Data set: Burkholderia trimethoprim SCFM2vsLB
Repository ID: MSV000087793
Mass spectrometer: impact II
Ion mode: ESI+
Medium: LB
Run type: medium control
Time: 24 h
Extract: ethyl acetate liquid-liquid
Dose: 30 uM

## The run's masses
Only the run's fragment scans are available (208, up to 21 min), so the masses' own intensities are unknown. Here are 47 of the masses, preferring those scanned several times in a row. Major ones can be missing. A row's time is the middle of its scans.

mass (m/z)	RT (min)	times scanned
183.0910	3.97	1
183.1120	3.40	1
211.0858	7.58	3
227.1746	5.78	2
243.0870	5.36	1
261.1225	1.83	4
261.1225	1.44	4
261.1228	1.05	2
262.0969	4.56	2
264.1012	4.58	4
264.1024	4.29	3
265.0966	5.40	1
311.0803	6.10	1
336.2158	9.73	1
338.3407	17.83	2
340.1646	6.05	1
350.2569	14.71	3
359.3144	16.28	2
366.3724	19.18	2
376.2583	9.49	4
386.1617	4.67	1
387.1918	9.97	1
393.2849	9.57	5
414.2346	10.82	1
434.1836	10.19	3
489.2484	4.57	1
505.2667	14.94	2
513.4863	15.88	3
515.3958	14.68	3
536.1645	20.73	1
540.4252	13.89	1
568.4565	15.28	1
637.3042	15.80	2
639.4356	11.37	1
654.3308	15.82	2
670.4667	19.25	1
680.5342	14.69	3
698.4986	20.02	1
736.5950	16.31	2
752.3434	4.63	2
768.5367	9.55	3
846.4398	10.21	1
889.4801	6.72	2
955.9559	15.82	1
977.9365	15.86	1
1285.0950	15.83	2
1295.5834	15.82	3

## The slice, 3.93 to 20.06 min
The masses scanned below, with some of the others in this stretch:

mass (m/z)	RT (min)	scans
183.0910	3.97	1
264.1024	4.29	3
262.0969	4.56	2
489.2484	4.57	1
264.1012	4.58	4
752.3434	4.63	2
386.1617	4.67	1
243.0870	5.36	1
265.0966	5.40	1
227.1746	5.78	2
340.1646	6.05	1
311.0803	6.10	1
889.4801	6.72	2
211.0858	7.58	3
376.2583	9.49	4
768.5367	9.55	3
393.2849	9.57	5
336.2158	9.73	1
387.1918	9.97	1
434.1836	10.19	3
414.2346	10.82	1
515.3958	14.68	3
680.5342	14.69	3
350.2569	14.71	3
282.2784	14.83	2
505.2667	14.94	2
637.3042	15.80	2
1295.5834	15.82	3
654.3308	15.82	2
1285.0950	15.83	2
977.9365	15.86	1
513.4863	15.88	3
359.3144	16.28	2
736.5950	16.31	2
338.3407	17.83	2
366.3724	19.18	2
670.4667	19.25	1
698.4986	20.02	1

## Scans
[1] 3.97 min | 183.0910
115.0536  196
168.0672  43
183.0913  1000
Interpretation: [M+H]+ of C12H10N2, probably Harman, Cc1nccc2c1[nH]c1ccccc12. Confidence 0.74.
Chance of each structure for C12H10N2 [M+H]+: Harman, Cc1nccc2c1[nH]c1ccccc12 74%; something else 26%
Annotated peaks: m/z 115.0536 C9H7+ (C3H4N2 lost); m/z 183.0913 C12H11N2+ (precursor)

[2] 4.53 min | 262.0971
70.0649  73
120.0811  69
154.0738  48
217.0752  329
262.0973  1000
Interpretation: C16H12N3O+; most likely C16H11N3O as [M+H]+. No structure assigned. Confidence 0.89.
Annotated peaks: m/z 217.0752 C15H9N2+ (CH3NO lost); m/z 262.0973 C16H12N3O+ (precursor)

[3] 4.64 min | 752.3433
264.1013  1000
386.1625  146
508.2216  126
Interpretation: Best ion formula, uncertain: C35H51N7NaO8S+. This ion alone may not settle the call. Confidence 0.55.

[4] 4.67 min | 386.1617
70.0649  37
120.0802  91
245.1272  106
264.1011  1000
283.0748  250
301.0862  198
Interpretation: Ranked ion formulas (unconfirmed): C21H24NO6+, score 0.31; C18H28NO6S+, score 0.19.

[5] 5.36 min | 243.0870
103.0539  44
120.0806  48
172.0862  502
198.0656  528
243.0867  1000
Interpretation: Likely lumichrome, Cc1cc2nc3[nH]c(=O)[nH]c(=O)c3nc2cc1C or a close isomer (C12H10N4O2, [M+H]+). Confidence 0.83. Likely class: Pteridines and derivatives.
Chance of each structure for C12H10N4O2 [M+H]+: lumichrome, Cc1cc2nc3[nH]c(=O)[nH]c(=O)c3nc2cc1C 29%; something else 71%
Annotated peaks: m/z 103.0539 C8H7+; m/z 172.0862 C10H10N3+ (C2HNO2 lost); m/z 198.0656 C11H8N3O+ (CH3NO lost); m/z 243.0867 C12H11N4O2+ (precursor)

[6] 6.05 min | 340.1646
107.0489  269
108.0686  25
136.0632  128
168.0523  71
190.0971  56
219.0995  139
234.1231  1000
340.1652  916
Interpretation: C19H22N3O3+; most likely C19H21N3O3 as [M+H]+. No structure assigned. Confidence 0.80.
Annotated peaks: m/z 107.0489 C7H7O+; m/z 190.0971 C10H12N3O+; m/z 234.1231 C12H16N3O2+; m/z 340.1652 C19H22N3O3+ (precursor)

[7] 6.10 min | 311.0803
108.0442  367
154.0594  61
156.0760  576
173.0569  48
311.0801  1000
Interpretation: [M+H]+ of C12H14N4O4S, probably Sulfadimethoxine, COc1cc(NS(=O)(=O)c2ccc(N)cc2)nc(OC)n1. Confidence 0.81. Likely class: Benzene and substituted derivatives.
Chance of each structure for C12H14N4O4S [M+H]+: Sulfadimethoxine, COc1cc(NS(=O)(=O)c2ccc(N)cc2)nc(OC)n1 81%; Sulfadoxine, COc1ncnc(NS(=O)(=O)c2ccc(N)cc2)c1OC 10%; sulphamoprine, COc1cc(OC)nc(NS(=O)(=O)c2ccc(N)cc2)n1 6%; something else 3%
Annotated peaks: m/z 108.0442 C6H6NO+; m/z 154.0594 C6H8N3O2+; m/z 156.0760 C6H10N3O2+; m/z 173.0569 C6H9N2O4+; m/z 311.0801 C12H15N4O4S+ (precursor)

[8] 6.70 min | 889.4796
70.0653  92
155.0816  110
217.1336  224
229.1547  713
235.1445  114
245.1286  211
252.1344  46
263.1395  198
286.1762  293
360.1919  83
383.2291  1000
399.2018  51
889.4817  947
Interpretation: Tentatively CCC(C)C(NC(=O)C1CCCN1C(=O)CNC(=O)C1CCCN1C(=O)C(Cc1ccccc1)NC(=O)C1CCCN1C(=O)C(Cc1ccc(O)cc1)NC(=O)C(N)C(C)C)C(=O)O or a related isomer (C46H64N8O10, [M+H]+). Confidence 0.51. Likely class: Carboxylic acids and derivatives.
Chance of each structure for C46H64N8O10 [M+H]+: CCC(C)C(NC(=O)C1CCCN1C(=O)CNC(=O)C1CCCN1C(=O)C(Cc1ccccc1)NC(=O)C1CCCN1C(=O)C(Cc1ccc(O)cc1)NC(=O)C(N)C(C)C)C(=O)O 37%; CCC(C)C(NC(=O)C1CCCN1C(=O)CNC(=O)C1CCCN1C(=O)C(Cc1ccccc1)NC(=O)C1CCCN1C(=O)C(NC(=O)C(N)Cc1ccc(O)cc1)C(C)C)C(=O)O (in silico) 3%; something else 60%
Annotated peaks: m/z 70.0653 C4H8N+; m/z 155.0816 C7H11N2O2+; m/z 217.1336 C13H17N2O+; m/z 229.1547 C11H21N2O3+; m/z 235.1445 C13H19N2O2+; m/z 252.1344 C12H18N3O3+; m/z 889.4817 C46H65N8O10+ (precursor)

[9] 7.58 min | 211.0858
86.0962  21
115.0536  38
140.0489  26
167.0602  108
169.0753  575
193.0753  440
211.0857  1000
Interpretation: [M+H]+ of C13H10N2O, probably 1-acetyl beta carboline, CC(=O)c1nccc2c1[nH]c1ccccc12. Confidence 0.74.
Chance of each structure for C13H10N2O [M+H]+: 1-acetyl beta carboline, CC(=O)c1nccc2c1[nH]c1ccccc12 74%; 1-(3H-benzo[e]benzimidazol-2-yl)ethanone, CC(=O)c1nc2c(ccc3ccccc32)[nH]1 5%; something else 21%
Annotated peaks: m/z 115.0536 C9H7+ (C4H4N2O lost); m/z 140.0489 C10H6N+ (C3H5NO lost); m/z 167.0602 C11H7N2+ (C2H4O lost); m/z 169.0753 C11H9N2+ (C2H2O lost); m/z 193.0753 C13H9N2+ (H2O lost); m/z 211.0857 C13H11N2O+ (precursor)

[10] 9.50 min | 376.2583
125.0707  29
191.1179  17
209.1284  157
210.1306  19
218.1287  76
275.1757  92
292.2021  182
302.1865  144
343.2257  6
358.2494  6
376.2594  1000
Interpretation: Tentatively CC(C)(C)C(=O)Nc1cc(NC(=O)C(C)(C)C)cc(NC(=O)C(C)(C)C)c1 (C21H33N3O3, [M+H]+). Confidence 0.69.
Chance of each structure for C21H33N3O3 [M+H]+: CC(C)(C)C(=O)Nc1cc(NC(=O)C(C)(C)C)cc(NC(=O)C(C)(C)C)c1 69%; something else 31%
Annotated peaks: m/z 125.0707 C6H9N2O+; m/z 191.1179 C11H15N2O+; m/z 209.1284 C11H17N2O2+; m/z 218.1287 C12H16N3O+; m/z 275.1757 C16H23N2O2+; m/z 302.1865 C17H24N3O2+ (C4H10O lost); m/z 376.2594 C21H34N3O3+ (precursor)

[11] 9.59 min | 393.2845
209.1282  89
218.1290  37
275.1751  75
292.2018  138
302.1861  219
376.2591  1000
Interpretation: Elutes with scan 10, and the two masses fit one molecule, C21H33N3O3, as [M+H]+ there and [M+NH4]+ here. Tentatively CC(C)(C)C(=O)Nc1cc(NC(=O)C(C)(C)C)cc(NC(=O)C(C)(C)C)c1 (C21H33N3O3, [M+NH4]+). Confidence 0.65. Likely class: Benzene and substituted derivatives.
Chance of each structure for C21H33N3O3 [M+NH4]+: CC(C)(C)C(=O)Nc1cc(NC(=O)C(C)(C)C)cc(NC(=O)C(C)(C)C)c1 65%; N-[3,5-bis(2-methylbutanoylamino)phenyl]-2-methylbutanamide, CCC(C)C(=O)Nc1cc(NC(=O)C(C)CC)cc(NC(=O)C(C)CC)c1 5%; something else 30%
Annotated peaks: m/z 209.1282 C11H17N2O2+; m/z 275.1751 C16H23N2O2+; m/z 292.2018 C16H26N3O2+; m/z 376.2591 C21H34N3O3+ (NH3 lost)

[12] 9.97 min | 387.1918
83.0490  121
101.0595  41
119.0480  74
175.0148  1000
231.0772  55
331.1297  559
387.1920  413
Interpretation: Best ion formula, uncertain: C21H27N2O5+. Confidence 0.75.
Annotated peaks: m/z 83.0490 C5H7O+; m/z 101.0595 C5H9O2+; m/z 119.0480 C8H7O+; m/z 231.0772 C12H11N2O3+; m/z 331.1297 C17H19N2O5+ (C4H8 lost); m/z 387.1920 C21H27N2O5+ (precursor)

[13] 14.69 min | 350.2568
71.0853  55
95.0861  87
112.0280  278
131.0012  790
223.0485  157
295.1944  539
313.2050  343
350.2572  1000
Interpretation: Fragments with one fitting formula: 95.0861 C7H11+, 71.0853 C5H11+.

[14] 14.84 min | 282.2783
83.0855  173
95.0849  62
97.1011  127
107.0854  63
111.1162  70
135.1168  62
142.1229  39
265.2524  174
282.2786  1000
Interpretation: Tentatively the lipid FA 18:1 amide (C18H35NO, [M+H]+). Confidence 0.53.
Annotated peaks: m/z 83.0855 C6H11+; m/z 95.0849 C7H11+; m/z 97.1011 C7H13+; m/z 107.0854 C8H11+; m/z 111.1162 C8H15+; m/z 135.1168 C10H15+; m/z 142.1229 C8H16NO+; m/z 265.2524 C18H33O+ (NH3 lost); m/z 282.2786 C18H36NO+ (precursor)

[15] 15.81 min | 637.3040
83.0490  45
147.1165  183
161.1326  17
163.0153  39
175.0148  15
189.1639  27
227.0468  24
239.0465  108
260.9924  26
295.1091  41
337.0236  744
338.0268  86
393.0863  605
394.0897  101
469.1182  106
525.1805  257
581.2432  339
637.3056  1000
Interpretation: Best ion formula, uncertain: C33H51O8P2+. This scan alone may not settle the call. Confidence 0.75.
Annotated peaks: m/z 83.0490 C5H7O+; m/z 147.1165 C11H15+; m/z 163.0153 C5H8O4P+; m/z 393.0863 C15H23O8P2+; m/z 469.1182 C21H27O8P2+; m/z 525.1805 C25H35O8P2+; m/z 581.2432 C29H43O8P2+ (C4H8 lost); m/z 637.3056 C33H51O8P2+ (precursor)

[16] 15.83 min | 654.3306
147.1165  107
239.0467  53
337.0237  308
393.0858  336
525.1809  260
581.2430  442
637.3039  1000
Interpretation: Tentatively CC(C)(C)c1ccc(OP2(=O)OCC3(CO2)COP(=O)(Oc2ccc(C(C)(C)C)cc2C(C)(C)C)OC3)c(C(C)(C)C)c1 (C33H50O8P2, [M+NH4]+). Confidence 0.66. Likely class: Organic phosphoric acids and derivatives.
Chance of each structure for C33H50O8P2 [M+NH4]+: CC(C)(C)c1ccc(OP2(=O)OCC3(CO2)COP(=O)(Oc2ccc(C(C)(C)C)cc2C(C)(C)C)OC3)c(C(C)(C)C)c1 66%; something else 34%
Annotated peaks: m/z 147.1165 C11H15+; m/z 393.0858 C15H23O8P2+; m/z 525.1809 C25H35O8P2+; m/z 581.2430 C29H43O8P2+ (C4H11N lost); m/z 637.3039 C33H51O8P2+ (NH3 lost)

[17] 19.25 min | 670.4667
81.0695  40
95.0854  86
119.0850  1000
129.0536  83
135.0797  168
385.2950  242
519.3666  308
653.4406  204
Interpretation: Best ion formula, uncertain: C40H64NO7+. Confidence 0.70.
Chance of each structure for C40H60O7 [M+NH4]+: CCCCCCCCCCCCCCCC(=O)OCC(O)C1OC(c2ccc(C)c(C)c2)OC2COC(c3ccc(C)c(C)c3)OC21 (in silico) 11%; CCCCCCCCCCCCCCCC(=O)OC(CO)C1OC(c2ccc(C)c(C)c2)OC2COC(c3ccc(C)c(C)c3)OC21 (in silico) 3%; something else 86%
Annotated peaks: m/z 81.0695 C6H9+; m/z 95.0854 C7H11+; m/z 119.0850 C9H11+; m/z 129.0536 C6H9O3+; m/z 135.0797 C9H11O+; m/z 385.2950 C22H41O5+; m/z 519.3666 C31H51O6+; m/z 653.4406 C40H61O7+ (NH3 lost)

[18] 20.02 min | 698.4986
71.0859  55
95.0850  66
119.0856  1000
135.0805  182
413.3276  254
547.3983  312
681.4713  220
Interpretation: Best ion formula, uncertain: C42H68NO7+. Confidence 0.64.
Chance of each structure for C42H64O7 [M+NH4]+: CCCCCCCCCCCCCCCCCC(=O)OCC(O)C1OC(c2ccc(C)c(C)c2)OC2COC(c3ccc(C)c(C)c3)OC21 33%; something else 67%
Annotated peaks: m/z 71.0859 C5H11+; m/z 95.0850 C7H11+; m/z 119.0856 C9H11+; m/z 135.0805 C9H11O+; m/z 413.3276 C24H45O5+; m/z 547.3983 C33H55O6+; m/z 681.4713 C42H65O7+ (NH3 lost)

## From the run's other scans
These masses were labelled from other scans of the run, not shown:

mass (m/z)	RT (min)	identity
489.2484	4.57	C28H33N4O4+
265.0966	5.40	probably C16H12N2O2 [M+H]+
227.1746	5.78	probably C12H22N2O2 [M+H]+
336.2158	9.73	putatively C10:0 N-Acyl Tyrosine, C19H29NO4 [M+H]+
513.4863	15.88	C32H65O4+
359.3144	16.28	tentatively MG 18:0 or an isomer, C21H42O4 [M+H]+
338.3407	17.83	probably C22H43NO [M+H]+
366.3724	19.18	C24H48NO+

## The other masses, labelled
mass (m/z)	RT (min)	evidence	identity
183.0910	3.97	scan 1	likely Harman, C12H10N2 [M+H]+
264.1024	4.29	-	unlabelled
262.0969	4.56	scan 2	probably C16H11N3O [M+H]+
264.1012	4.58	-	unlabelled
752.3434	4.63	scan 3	tentatively C35H51N7NaO8S+
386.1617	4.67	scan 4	unlabelled
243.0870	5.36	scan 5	likely lumichrome or an isomer, C12H10N4O2 [M+H]+
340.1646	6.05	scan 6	probably C19H21N3O3 [M+H]+
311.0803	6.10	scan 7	likely Sulfadimethoxine, C12H14N4O4S [M+H]+, often an added standard
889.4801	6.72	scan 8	tentatively CCC(C)C(NC(=O)C1CCCN1C(=O)CNC(=O)C1CCCN1C(=O)C(Cc1ccccc1)NC(=O)C1CCCN1C(=O)C(Cc1ccc(O)cc1)NC(=O)C(N)C(C)C)C(=O)O or an isomer, C46H64N8O10 [M+H]+
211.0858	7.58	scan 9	likely 1-acetyl beta carboline, C13H10N2O [M+H]+
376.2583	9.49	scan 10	tentatively CC(C)(C)C(=O)Nc1cc(NC(=O)C(C)(C)C)cc(NC(=O)C(C)(C)C)c1, C21H33N3O3 [M+H]+, usually a lab contaminant
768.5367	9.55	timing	probably [2M+NH4]+ of the molecule that gives 376.2583 (C21H33N3O3), usually a lab contaminant
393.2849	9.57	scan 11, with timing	probably [M+NH4]+ of the molecule that gives 376.2583 (C21H33N3O3), usually a lab contaminant
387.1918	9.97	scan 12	tentatively C21H27N2O5+
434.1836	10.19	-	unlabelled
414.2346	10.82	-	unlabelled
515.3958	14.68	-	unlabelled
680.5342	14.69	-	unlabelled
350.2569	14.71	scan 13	unlabelled
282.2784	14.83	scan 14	tentatively FA 18:1 amide, C18H35NO [M+H]+, usually a lab contaminant
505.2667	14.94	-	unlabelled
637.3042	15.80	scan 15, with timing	probably [M+H]+ of the molecule that gives 654.3308 (C33H50O8P2), usually a lab contaminant
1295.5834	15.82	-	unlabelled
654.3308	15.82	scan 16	tentatively CC(C)(C)c1ccc(OP2(=O)OCC3(CO2)COP(=O)(Oc2ccc(C(C)(C)C)cc2C(C)(C)C)OC3)c(C(C)(C)C)c1, C33H50O8P2 [M+NH4]+, usually a lab contaminant
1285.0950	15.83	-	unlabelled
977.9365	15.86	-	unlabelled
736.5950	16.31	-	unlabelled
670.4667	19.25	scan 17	tentatively C40H64NO7+
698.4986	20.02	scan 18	tentatively C42H68NO7+

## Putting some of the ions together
- At 9.49 min, 3 masses probably come from one molecule, tentatively CC(C)(C)C(=O)Nc1cc(NC(=O)C(C)(C)C)cc(NC(=O)C(C)(C)C)c1 (C21H33N3O3), usually a lab contaminant: 376.2583 [M+H]+, 393.2849 [M+NH4]+ and 768.5367 [2M+NH4]+.
- At 15.82 min, 2 masses probably come from one molecule, tentatively CC(C)(C)c1ccc(OP2(=O)OCC3(CO2)COP(=O)(Oc2ccc(C(C)(C)C)cc2C(C)(C)C)OC3)c(C(C)(C)C)c1 (C33H50O8P2), usually a lab contaminant: 654.3308 [M+NH4]+ and 637.3042 [M+H]+.